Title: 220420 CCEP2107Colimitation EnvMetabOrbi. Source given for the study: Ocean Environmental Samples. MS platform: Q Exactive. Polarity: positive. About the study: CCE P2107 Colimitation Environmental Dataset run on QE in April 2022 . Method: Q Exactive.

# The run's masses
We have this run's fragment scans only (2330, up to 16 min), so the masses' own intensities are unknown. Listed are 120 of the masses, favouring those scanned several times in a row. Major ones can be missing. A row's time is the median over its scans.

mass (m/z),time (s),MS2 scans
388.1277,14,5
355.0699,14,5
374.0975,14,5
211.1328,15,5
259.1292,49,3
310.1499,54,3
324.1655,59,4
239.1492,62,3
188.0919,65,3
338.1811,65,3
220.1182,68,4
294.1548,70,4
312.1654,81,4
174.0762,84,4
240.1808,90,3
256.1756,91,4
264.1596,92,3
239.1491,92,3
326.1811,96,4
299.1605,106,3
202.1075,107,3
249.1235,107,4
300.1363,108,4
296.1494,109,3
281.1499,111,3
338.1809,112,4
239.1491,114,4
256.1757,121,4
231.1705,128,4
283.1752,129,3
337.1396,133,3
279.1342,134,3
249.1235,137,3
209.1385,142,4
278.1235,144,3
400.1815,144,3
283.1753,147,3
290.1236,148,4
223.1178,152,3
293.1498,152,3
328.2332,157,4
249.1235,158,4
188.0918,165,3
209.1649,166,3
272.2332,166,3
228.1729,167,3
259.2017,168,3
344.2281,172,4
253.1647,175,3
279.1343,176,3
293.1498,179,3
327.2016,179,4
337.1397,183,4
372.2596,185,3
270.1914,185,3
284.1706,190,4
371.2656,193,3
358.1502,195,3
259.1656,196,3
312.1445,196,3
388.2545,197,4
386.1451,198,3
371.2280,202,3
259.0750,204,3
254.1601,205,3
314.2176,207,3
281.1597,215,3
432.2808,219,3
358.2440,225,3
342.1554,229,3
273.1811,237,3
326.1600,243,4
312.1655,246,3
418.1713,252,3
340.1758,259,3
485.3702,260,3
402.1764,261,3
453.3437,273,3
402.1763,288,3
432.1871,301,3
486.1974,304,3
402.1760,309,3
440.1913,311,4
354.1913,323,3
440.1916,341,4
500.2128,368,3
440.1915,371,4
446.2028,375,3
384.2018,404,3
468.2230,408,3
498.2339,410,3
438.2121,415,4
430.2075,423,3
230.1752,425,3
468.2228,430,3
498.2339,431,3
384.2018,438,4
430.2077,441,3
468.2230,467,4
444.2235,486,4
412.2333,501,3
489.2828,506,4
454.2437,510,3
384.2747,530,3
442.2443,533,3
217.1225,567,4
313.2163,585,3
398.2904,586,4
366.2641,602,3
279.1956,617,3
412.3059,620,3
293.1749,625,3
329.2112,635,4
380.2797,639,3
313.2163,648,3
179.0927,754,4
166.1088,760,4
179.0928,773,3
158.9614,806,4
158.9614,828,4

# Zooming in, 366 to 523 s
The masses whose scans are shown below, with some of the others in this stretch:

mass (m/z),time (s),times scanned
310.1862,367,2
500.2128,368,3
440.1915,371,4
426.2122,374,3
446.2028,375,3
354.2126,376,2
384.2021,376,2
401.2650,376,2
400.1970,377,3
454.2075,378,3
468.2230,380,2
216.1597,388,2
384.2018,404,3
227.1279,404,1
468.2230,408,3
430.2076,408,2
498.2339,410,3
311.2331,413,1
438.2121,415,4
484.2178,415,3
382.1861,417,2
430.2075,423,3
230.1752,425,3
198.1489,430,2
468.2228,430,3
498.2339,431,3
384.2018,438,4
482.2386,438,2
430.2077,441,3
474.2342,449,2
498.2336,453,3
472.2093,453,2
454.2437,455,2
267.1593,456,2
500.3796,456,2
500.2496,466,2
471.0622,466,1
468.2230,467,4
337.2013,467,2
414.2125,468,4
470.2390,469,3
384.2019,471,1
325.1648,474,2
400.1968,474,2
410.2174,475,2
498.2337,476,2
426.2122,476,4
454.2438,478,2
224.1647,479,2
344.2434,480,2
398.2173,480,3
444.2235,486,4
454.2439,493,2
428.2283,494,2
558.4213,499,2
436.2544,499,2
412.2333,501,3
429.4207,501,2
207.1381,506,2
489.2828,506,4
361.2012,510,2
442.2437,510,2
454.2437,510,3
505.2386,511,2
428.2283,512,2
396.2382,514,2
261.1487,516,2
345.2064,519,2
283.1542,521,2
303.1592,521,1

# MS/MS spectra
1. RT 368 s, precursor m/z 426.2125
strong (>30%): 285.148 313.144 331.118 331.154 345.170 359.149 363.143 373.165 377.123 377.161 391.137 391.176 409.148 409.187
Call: Likely formula C21H28O8 ([M+NH4]+, ion C21H32NO8+). Estimated probability 0.97.
Assigned peaks: 409.187 C21H29O8+ (NH3 lost) | 391.176 C21H27O7+ (H2O + NH3 lost) | 377.161 C20H25O7+ | 373.165 C21H25O6+ (2 H2O + NH3 lost) | 363.143 C19H23O7+ | 359.149 C20H23O6+ | 345.170 C20H25O5+ | 331.154 C19H23O5+ | 331.118 C18H19O6+ | 313.144 C19H21O4+ | 285.148 C18H21O3+

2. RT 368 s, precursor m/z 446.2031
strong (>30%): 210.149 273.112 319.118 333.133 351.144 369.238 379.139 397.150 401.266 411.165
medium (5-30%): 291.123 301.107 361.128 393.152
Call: The ion is C20H32NO10+. Estimated probability 0.97.
Assigned peaks: 411.165 C20H27O9+ (H2O + NH3 lost) | 397.150 C19H25O9+ | 379.139 C19H23O8+ | 361.128 C19H21O7+ | 351.144 C18H23O7+ | 333.133 C18H21O6+ | 319.118 C17H19O6+ | 301.107 C17H17O5+ | 210.149 C12H20NO2+

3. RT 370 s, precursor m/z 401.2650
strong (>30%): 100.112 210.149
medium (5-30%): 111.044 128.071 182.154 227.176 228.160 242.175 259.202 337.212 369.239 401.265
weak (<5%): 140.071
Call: Likely formula C20H36N2O6 ([M+H]+, ion C20H37N2O6+). Estimated probability 1.00.
Candidates for C20H36N2O6 [M+H]+, with the chance of each: COC(=O)CCCCC(=O)NCCCCCCNC(=O)CCCCC(=O)OC, p=0.24 | O=C(O)CCCCCC(=O)NCCCCCCNC(=O)CCCCCC(=O)O, p=0.03 | something else, p=0.73
Assigned peaks: 401.265 C20H37N2O6+ (precursor) | 369.239 C19H33N2O5+ (CH4O lost) | 337.212 C18H29N2O4+ | 259.202 C13H27N2O3+ | 242.175 C13H24NO3+ | 228.160 C12H22NO3+ | 227.176 C12H23N2O2+ | 210.149 C12H20NO2+ | 182.154 C11H20NO+ | 140.071 C7H10NO2+ | 128.071 C6H10NO2+ | 111.044 C6H7O2+ | 100.112 C6H14N+

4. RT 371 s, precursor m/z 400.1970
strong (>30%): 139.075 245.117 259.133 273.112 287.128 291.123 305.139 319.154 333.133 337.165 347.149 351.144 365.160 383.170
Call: Likely formula C19H26O8 ([M+NH4]+, ion C19H30NO8+). Estimated probability 0.99.
Assigned peaks: 383.170 C19H27O8+ (NH3 lost) | 365.160 C19H25O7+ (H2O + NH3 lost) | 351.144 C18H23O7+ | 347.149 C19H23O6+ (2 H2O + NH3 lost) | 337.165 C18H25O6+ (CH5NO2 lost) | 333.133 C18H21O6+ | 319.154 C18H23O5+ | 305.139 C17H21O5+ | 291.123 C16H19O5+ | 287.128 C17H19O4+ | 273.112 C16H17O4+ | 259.133 C16H19O3+ | 139.075 C8H11O2+

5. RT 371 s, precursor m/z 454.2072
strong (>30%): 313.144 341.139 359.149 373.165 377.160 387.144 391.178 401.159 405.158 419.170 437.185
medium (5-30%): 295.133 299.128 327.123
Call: Likely formula C22H28O9 ([M+NH4]+, ion C22H32NO9+). Estimated probability 0.99.
Assigned peaks: 419.170 C22H27O8+ (H2O + NH3 lost) | 401.159 C22H25O7+ (2 H2O + NH3 lost) | 387.144 C21H23O7+ | 377.160 C20H25O7+ (C2H7NO2 lost) | 373.165 C21H25O6+ | 359.149 C20H23O6+ | 341.139 C20H21O5+ | 327.123 C19H19O5+ | 313.144 C19H21O4+ | 295.133 C19H19O3+

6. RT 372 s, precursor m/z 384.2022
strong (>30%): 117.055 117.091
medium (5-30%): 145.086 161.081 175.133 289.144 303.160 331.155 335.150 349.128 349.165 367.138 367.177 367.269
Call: Likely formula C19H26O7 ([M+NH4]+, ion C19H30NO7+). Estimated probability 0.98.
Assigned peaks: 349.165 C19H25O6+ (H2O + NH3 lost) | 335.150 C18H23O6+ | 331.155 C19H23O5+ (2 H2O + NH3 lost) | 303.160 C18H23O4+ | 289.144 C17H21O4+ | 175.133 C9H19O3+ | 161.081 C7H13O4+ | 145.086 C7H13O3+ | 117.091 C6H13O2+ | 117.055 C5H9O3+

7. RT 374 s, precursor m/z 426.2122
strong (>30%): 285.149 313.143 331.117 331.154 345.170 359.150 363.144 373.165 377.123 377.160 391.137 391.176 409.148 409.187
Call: Likely formula C21H28O8 ([M+NH4]+, ion C21H32NO8+). Estimated probability 0.94.
Assigned peaks: 409.187 C21H29O8+ (NH3 lost) | 391.176 C21H27O7+ (H2O + NH3 lost) | 377.160 C20H25O7+ | 373.165 C21H25O6+ (2 H2O + NH3 lost) | 363.144 C19H23O7+ | 359.150 C20H23O6+ | 345.170 C20H25O5+ | 331.154 C19H23O5+ | 331.117 C18H19O6+ | 313.143 C19H21O4+ | 285.149 C18H21O3+

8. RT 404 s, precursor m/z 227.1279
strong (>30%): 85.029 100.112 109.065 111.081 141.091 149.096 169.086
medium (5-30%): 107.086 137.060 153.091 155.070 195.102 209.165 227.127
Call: Likely formula C12H18O4 ([M+H]+, ion C12H19O4+). Estimated probability 0.84.
Assigned peaks: 227.127 C12H19O4+ (precursor) | 195.102 C11H15O3+ (CH4O lost) | 169.086 C9H13O3+ (C3H6O lost) | 155.070 C8H11O3+ (C4H8O lost) | 153.091 C9H13O2+ (C3H6O2 lost) | 149.096 C10H13O+ (C2H6O3 lost) | 141.091 C8H13O2+ (C4H6O2 lost) | 137.060 C8H9O2+ (C4H10O2 lost) | 111.081 C7H11O+ | 109.065 C7H9O+ | 107.086 C8H11+ | 85.029 C4H5O2+

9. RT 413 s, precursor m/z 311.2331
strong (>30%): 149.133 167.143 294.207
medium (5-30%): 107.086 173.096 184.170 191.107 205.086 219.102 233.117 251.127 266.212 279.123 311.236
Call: Tentative composition C17H31N2O3+. This scan alone may not settle the call. Estimated probability 0.80.
Assigned peaks: 311.236 C17H31N2O3+ (precursor) | 294.207 C17H28NO3+ (NH3 lost) | 266.212 C16H28NO2+ (CH3NO lost) | 184.170 C11H22NO+ | 167.143 C11H19O+ | 149.133 C11H17+ | 107.086 C8H11+

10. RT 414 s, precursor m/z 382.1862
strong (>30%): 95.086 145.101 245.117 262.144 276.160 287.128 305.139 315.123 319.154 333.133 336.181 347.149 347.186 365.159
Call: The ion is C19H28NO7+. Estimated probability 0.97.
Assigned peaks: 365.159 C19H25O7+ (NH3 lost) | 347.149 C19H23O6+ (H2O + NH3 lost) | 336.181 C18H26NO5+ (CH2O2 lost) | 333.133 C18H21O6+ | 319.154 C18H23O5+ (CH5NO2 lost) | 315.123 C18H19O5+ | 305.139 C17H21O5+ (C2H7NO2 lost) | 287.128 C17H19O4+ | 276.160 C16H22NO3+ | 262.144 C15H20NO3+ | 245.117 C15H17O3+ | 145.101 C11H13+ | 95.086 C7H11+

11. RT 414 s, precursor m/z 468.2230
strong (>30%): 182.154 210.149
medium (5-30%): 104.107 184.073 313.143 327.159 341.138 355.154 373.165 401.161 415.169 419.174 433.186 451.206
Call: The ion is C23H34NO9+. Estimated probability 0.98.
Assigned peaks: 433.186 C23H29O8+ (H2O + NH3 lost) | 373.165 C21H25O6+ | 355.154 C21H23O5+ | 341.138 C20H21O5+ | 327.159 C20H23O4+ | 210.149 C12H20NO2+ | 182.154 C11H20NO+

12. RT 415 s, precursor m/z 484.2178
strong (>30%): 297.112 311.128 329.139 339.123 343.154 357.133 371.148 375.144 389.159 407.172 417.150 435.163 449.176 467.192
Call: The ion is C23H34NO10+. Estimated probability 1.00.
Assigned peaks: 467.192 C23H31O10+ (NH3 lost) | 389.159 C21H25O7+ | 375.144 C20H23O7+ | 371.148 C21H23O6+ | 357.133 C20H21O6+ | 343.154 C20H23O5+ | 339.123 C20H19O5+

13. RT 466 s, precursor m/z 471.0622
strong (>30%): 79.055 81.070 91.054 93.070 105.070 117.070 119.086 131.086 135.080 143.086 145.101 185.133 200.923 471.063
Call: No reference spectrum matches. No confident formula. Small ions: 145.101 C11H13+, 143.086 C11H11+, 135.080 C9H11O+, 131.086 C10H11+, 119.086 C9H11+, 117.070 C9H9+, 105.070 C8H9+, 93.070 C7H9+, 91.054 C7H7+, 81.070 C6H9+, 79.055 C6H7+. Often a marker: 91.054 (benzyl or tropylium); isomers are possible.

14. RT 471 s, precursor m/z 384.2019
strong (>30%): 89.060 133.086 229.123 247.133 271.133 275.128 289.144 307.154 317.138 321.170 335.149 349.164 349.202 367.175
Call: Likely formula C19H26O7 ([M+NH4]+, ion C19H30NO7+). Estimated probability 0.95.
Assigned peaks: 367.175 C19H27O7+ (NH3 lost) | 349.164 C19H25O6+ (H2O + NH3 lost) | 335.149 C18H23O6+ | 321.170 C18H25O5+ (CH5NO2 lost) | 317.138 C18H21O5+ | 307.154 C17H23O5+ (C2H7NO2 lost) | 289.144 C17H21O4+ | 275.128 C16H19O4+ | 271.133 C17H19O3+ | 247.133 C15H19O3+ | 133.086 C6H13O3+ | 89.060 C4H9O2+

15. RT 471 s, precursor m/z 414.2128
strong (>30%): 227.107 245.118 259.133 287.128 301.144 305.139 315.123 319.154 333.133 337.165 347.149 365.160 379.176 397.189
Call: Likely formula C20H28O8 ([M+NH4]+, ion C20H32NO8+). Estimated probability 0.98.
Assigned peaks: 379.176 C20H27O7+ (H2O + NH3 lost) | 365.160 C19H25O7+ | 347.149 C19H23O6+ | 337.165 C18H25O6+ (C2H7NO2 lost) | 333.133 C18H21O6+ | 319.154 C18H23O5+ | 315.123 C18H19O5+ | 305.139 C17H21O5+ | 301.144 C18H21O4+ | 287.128 C17H19O4+ | 227.107 C15H15O2+

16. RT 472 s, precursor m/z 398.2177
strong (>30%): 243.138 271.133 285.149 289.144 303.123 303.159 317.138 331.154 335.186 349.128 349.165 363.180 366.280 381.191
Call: Likely formula C20H28O7 ([M+NH4]+, ion C20H32NO7+). Estimated probability 0.97.
Assigned peaks: 381.191 C20H29O7+ (NH3 lost) | 363.180 C20H27O6+ (H2O + NH3 lost) | 349.165 C19H25O6+ | 335.186 C19H27O5+ (CH5NO2 lost) | 331.154 C19H23O5+ | 317.138 C18H21O5+ | 303.159 C18H23O4+ | 303.123 C17H19O5+ | 289.144 C17H21O4+ | 285.149 C18H21O3+ | 271.133 C17H19O3+

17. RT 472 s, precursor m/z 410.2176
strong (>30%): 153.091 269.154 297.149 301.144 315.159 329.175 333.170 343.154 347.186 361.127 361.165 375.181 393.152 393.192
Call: Likely formula C21H28O7 ([M+NH4]+, ion C21H32NO7+). Estimated probability 0.97.
Assigned peaks: 393.192 C21H29O7+ (NH3 lost) | 375.181 C21H27O6+ (H2O + NH3 lost) | 361.165 C20H25O6+ | 347.186 C20H27O5+ (CH5NO2 lost) | 343.154 C20H23O5+ | 333.170 C19H25O5+ (C2H7NO2 lost) | 329.175 C20H25O4+ | 315.159 C19H23O4+ | 301.144 C18H21O4+ | 297.149 C19H21O3+ | 269.154 C18H21O2+ | 153.091 C9H13O2+

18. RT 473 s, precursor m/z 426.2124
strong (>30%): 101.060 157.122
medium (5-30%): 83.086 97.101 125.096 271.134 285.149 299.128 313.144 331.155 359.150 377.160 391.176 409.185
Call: Likely formula C21H28O8 ([M+NH4]+, ion C21H32NO8+). Estimated probability 0.95.
Assigned peaks: 409.185 C21H29O8+ (NH3 lost) | 391.176 C21H27O7+ (H2O + NH3 lost) | 377.160 C20H25O7+ | 359.150 C20H23O6+ | 331.155 C19H23O5+ | 313.144 C19H21O4+ | 299.128 C18H19O4+ | 285.149 C18H21O3+ | 157.122 C9H17O2+ | 125.096 C8H13O+ | 101.060 C5H9O2+ | 97.101 C7H13+ | 83.086 C6H11+

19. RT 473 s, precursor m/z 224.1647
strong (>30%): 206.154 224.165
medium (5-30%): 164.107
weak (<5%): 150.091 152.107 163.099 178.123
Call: The ion is C13H22NO2+. Estimated probability 1.00.
Assigned peaks: 224.165 C13H22NO2+ (precursor) | 206.154 C13H20NO+ (H2O lost) | 178.123 C11H16NO+ (C2H6O lost) | 164.107 C10H14NO+ (C3H8O lost) | 152.107 C9H14NO+ (C4H8O lost) | 150.091 C9H12NO+ (C4H10O lost)

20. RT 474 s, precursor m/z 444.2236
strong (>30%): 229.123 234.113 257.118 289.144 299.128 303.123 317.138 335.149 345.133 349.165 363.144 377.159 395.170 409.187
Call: The ion is C21H34NO9+. Estimated probability 0.99.
Assigned peaks: 409.187 C21H29O8+ (H2O + NH3 lost) | 395.170 C20H27O8+ | 377.159 C20H25O7+ | 363.144 C19H23O7+ | 349.165 C19H25O6+ | 345.133 C19H21O6+ | 335.149 C18H23O6+ | 317.138 C18H21O5+ | 299.128 C18H19O4+ | 234.113 C13H16NO3+ | 229.123 C15H17O2+

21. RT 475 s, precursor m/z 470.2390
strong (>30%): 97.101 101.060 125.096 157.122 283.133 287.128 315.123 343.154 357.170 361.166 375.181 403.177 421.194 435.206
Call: The ion is C23H36NO9+. Estimated probability 1.00.
Assigned peaks: 375.181 C21H27O6+ | 361.166 C20H25O6+ | 357.170 C21H25O5+ | 343.154 C20H23O5+ | 157.122 C9H17O2+ | 125.096 C8H13O+ | 101.060 C5H9O2+ | 97.101 C7H13+

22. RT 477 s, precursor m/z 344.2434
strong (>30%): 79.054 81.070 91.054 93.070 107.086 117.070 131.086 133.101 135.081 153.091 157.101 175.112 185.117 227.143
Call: Tentative composition C18H34NO5+. Estimated probability 0.63.
Assigned peaks: 227.143 C16H19O+ | 185.117 C10H17O3+ | 175.112 C12H15O+ | 157.101 C12H13+ | 153.091 C9H13O2+ | 135.081 C9H11O+ | 133.101 C10H13+ | 131.086 C10H11+ | 117.070 C9H9+ | 107.086 C8H11+ | 93.070 C7H9+ | 91.054 C7H7+ | 81.070 C6H9+ | 79.054 C6H7+

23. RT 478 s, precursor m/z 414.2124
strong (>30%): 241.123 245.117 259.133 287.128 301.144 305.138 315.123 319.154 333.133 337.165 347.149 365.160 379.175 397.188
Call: Likely formula C20H28O8 ([M+NH4]+, ion C20H32NO8+). Estimated probability 0.97.
Assigned peaks: 379.175 C20H27O7+ (H2O + NH3 lost) | 365.160 C19H25O7+ | 347.149 C19H23O6+ | 337.165 C18H25O6+ (C2H7NO2 lost) | 333.133 C18H21O6+ | 319.154 C18H23O5+ | 315.123 C18H19O5+ | 305.138 C17H21O5+ | 301.144 C18H21O4+ | 287.128 C17H19O4+

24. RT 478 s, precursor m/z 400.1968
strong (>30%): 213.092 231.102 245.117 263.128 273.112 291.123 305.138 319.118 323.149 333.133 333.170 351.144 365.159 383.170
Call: Likely formula C19H26O8 ([M+NH4]+, ion C19H30NO8+). Estimated probability 0.98.
Assigned peaks: 383.170 C19H27O8+ (NH3 lost) | 365.159 C19H25O7+ (H2O + NH3 lost) | 351.144 C18H23O7+ | 333.133 C18H21O6+ | 323.149 C17H23O6+ (C2H7NO2 lost) | 319.118 C17H19O6+ | 305.138 C17H21O5+ | 291.123 C16H19O5+ | 273.112 C16H17O4+ | 263.128 C15H19O4+ | 213.092 C14H13O2+

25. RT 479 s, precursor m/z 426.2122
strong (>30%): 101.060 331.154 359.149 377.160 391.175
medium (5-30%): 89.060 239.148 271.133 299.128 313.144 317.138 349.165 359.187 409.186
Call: Likely formula C21H28O8 ([M+NH4]+, ion C21H32NO8+). Estimated probability 0.98.
Assigned peaks: 409.186 C21H29O8+ (NH3 lost) | 391.175 C21H27O7+ (H2O + NH3 lost) | 377.160 C20H25O7+ | 359.149 C20H23O6+ | 349.165 C19H25O6+ (C2H7NO2 lost) | 331.154 C19H23O5+ | 317.138 C18H21O5+ | 313.144 C19H21O4+ | 299.128 C18H19O4+ | 101.060 C5H9O2+ | 89.060 C4H9O2+

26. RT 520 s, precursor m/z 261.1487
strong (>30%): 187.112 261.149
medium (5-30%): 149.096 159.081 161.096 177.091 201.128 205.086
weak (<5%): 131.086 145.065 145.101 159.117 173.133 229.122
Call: The ion is C16H21O3+. Estimated probability 1.00.
Assigned peaks: 261.149 C16H21O3+ (precursor) | 229.122 C15H17O2+ (CH4O lost) | 205.086 C12H13O3+ (C4H8 lost) | 201.128 C14H17O+ (C2H4O2 lost) | 187.112 C13H15O+ (C3H6O2 lost) | 177.091 C11H13O2+ (C5H8O lost) | 173.133 C13H17+ (C3H4O3 lost) | 161.096 C11H13O+ | 159.117 C12H15+ | 159.081 C11H11O+ | 149.096 C10H13O+ | 145.101 C11H13+ | 145.065 C10H9O+ | 131.086 C10H11+

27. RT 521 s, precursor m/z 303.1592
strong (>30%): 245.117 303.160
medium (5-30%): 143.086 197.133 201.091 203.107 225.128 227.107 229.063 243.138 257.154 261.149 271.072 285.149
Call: The ion is C18H23O4+. Estimated probability 1.00.
Assigned peaks: 303.160 C18H23O4+ (precursor) | 285.149 C18H21O3+ (H2O lost) | 261.149 C16H21O3+ (C2H2O lost) | 257.154 C17H21O2+ (CH2O2 lost) | 245.117 C15H17O3+ (C3H6O lost) | 243.138 C16H19O2+ (C2H4O2 lost) | 227.107 C15H15O2+ (C3H8O2 lost) | 225.128 C16H17O+ (C2H6O3 lost) | 203.107 C13H15O2+ | 201.091 C13H13O2+ | 197.133 C15H17+ | 143.086 C11H11+

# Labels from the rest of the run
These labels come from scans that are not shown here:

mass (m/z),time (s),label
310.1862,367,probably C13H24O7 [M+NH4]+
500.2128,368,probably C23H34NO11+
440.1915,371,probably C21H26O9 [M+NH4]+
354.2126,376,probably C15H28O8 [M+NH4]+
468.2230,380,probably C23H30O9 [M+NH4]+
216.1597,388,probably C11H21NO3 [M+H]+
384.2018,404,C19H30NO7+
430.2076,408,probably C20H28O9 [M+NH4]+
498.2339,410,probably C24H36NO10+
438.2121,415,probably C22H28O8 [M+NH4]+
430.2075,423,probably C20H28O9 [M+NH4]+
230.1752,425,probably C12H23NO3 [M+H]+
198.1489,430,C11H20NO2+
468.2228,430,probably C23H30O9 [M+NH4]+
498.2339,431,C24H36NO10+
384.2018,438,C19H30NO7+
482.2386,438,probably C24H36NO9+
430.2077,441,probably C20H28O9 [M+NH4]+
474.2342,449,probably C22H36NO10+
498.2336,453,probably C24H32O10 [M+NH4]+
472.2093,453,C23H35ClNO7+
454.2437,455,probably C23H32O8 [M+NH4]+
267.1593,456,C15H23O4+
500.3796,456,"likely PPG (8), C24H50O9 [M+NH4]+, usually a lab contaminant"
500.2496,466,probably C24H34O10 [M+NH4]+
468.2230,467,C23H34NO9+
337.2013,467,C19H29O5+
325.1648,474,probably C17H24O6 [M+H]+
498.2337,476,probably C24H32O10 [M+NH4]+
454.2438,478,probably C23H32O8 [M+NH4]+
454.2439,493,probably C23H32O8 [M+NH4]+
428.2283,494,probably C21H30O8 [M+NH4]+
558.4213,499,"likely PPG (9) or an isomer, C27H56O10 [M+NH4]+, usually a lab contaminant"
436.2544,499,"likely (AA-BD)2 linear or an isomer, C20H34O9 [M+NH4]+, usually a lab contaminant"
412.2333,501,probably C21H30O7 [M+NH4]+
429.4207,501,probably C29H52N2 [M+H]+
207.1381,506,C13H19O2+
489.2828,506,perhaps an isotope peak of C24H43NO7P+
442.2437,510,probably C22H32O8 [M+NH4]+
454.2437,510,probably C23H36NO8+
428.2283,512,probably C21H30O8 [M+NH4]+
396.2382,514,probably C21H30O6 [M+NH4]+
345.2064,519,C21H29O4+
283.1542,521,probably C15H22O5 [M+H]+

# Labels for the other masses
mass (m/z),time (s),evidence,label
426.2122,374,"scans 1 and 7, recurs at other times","probably C21H28O8 [M+NH4]+ (perhaps background, or a peak's tail)"
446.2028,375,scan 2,C20H32NO10+
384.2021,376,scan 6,probably C19H26O7 [M+NH4]+
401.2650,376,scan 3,probably C20H36N2O6 [M+H]+
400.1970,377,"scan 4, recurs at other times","probably C19H26O8 [M+NH4]+ (perhaps background, or a peak's tail)"
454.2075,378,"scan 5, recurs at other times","probably C22H28O9 [M+NH4]+ (perhaps background, or a peak's tail)"
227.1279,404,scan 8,probably C12H18O4 [M+H]+
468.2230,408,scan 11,C23H34NO9+
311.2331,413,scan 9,tentatively C17H31N2O3+
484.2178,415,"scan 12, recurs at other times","C23H34NO10+ (perhaps background, or a peak's tail)"
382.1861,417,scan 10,C19H28NO7+
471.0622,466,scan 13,unassigned
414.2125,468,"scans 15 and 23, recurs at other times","probably C20H28O8 [M+NH4]+ (perhaps background, or a peak's tail)"
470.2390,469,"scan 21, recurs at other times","C23H36NO9+ (perhaps background, or a peak's tail)"
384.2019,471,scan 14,probably C19H26O7 [M+NH4]+
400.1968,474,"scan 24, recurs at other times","probably C19H26O8 [M+NH4]+ (perhaps background, or a peak's tail)"
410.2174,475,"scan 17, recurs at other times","probably C21H28O7 [M+NH4]+ (perhaps background, or a peak's tail)"
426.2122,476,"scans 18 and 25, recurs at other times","probably C21H28O8 [M+NH4]+ (perhaps background, or a peak's tail)"
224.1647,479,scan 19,C13H22NO2+
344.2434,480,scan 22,tentatively C18H34NO5+
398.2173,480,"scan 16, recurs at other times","probably C20H28O7 [M+NH4]+ (perhaps background, or a peak's tail)"
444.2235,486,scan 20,C21H34NO9+
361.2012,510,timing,probably [M+H-H2O]+ of the molecule that gives 396.2382 (C21H30O6)
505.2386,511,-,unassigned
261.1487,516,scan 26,C16H21O3+
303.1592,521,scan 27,C18H23O4+

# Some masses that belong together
- At 514 s, 2 masses probably come from one molecule, C21H30O6: 396.2382 [M+NH4]+ and 361.2012 [M+H-H2O]+.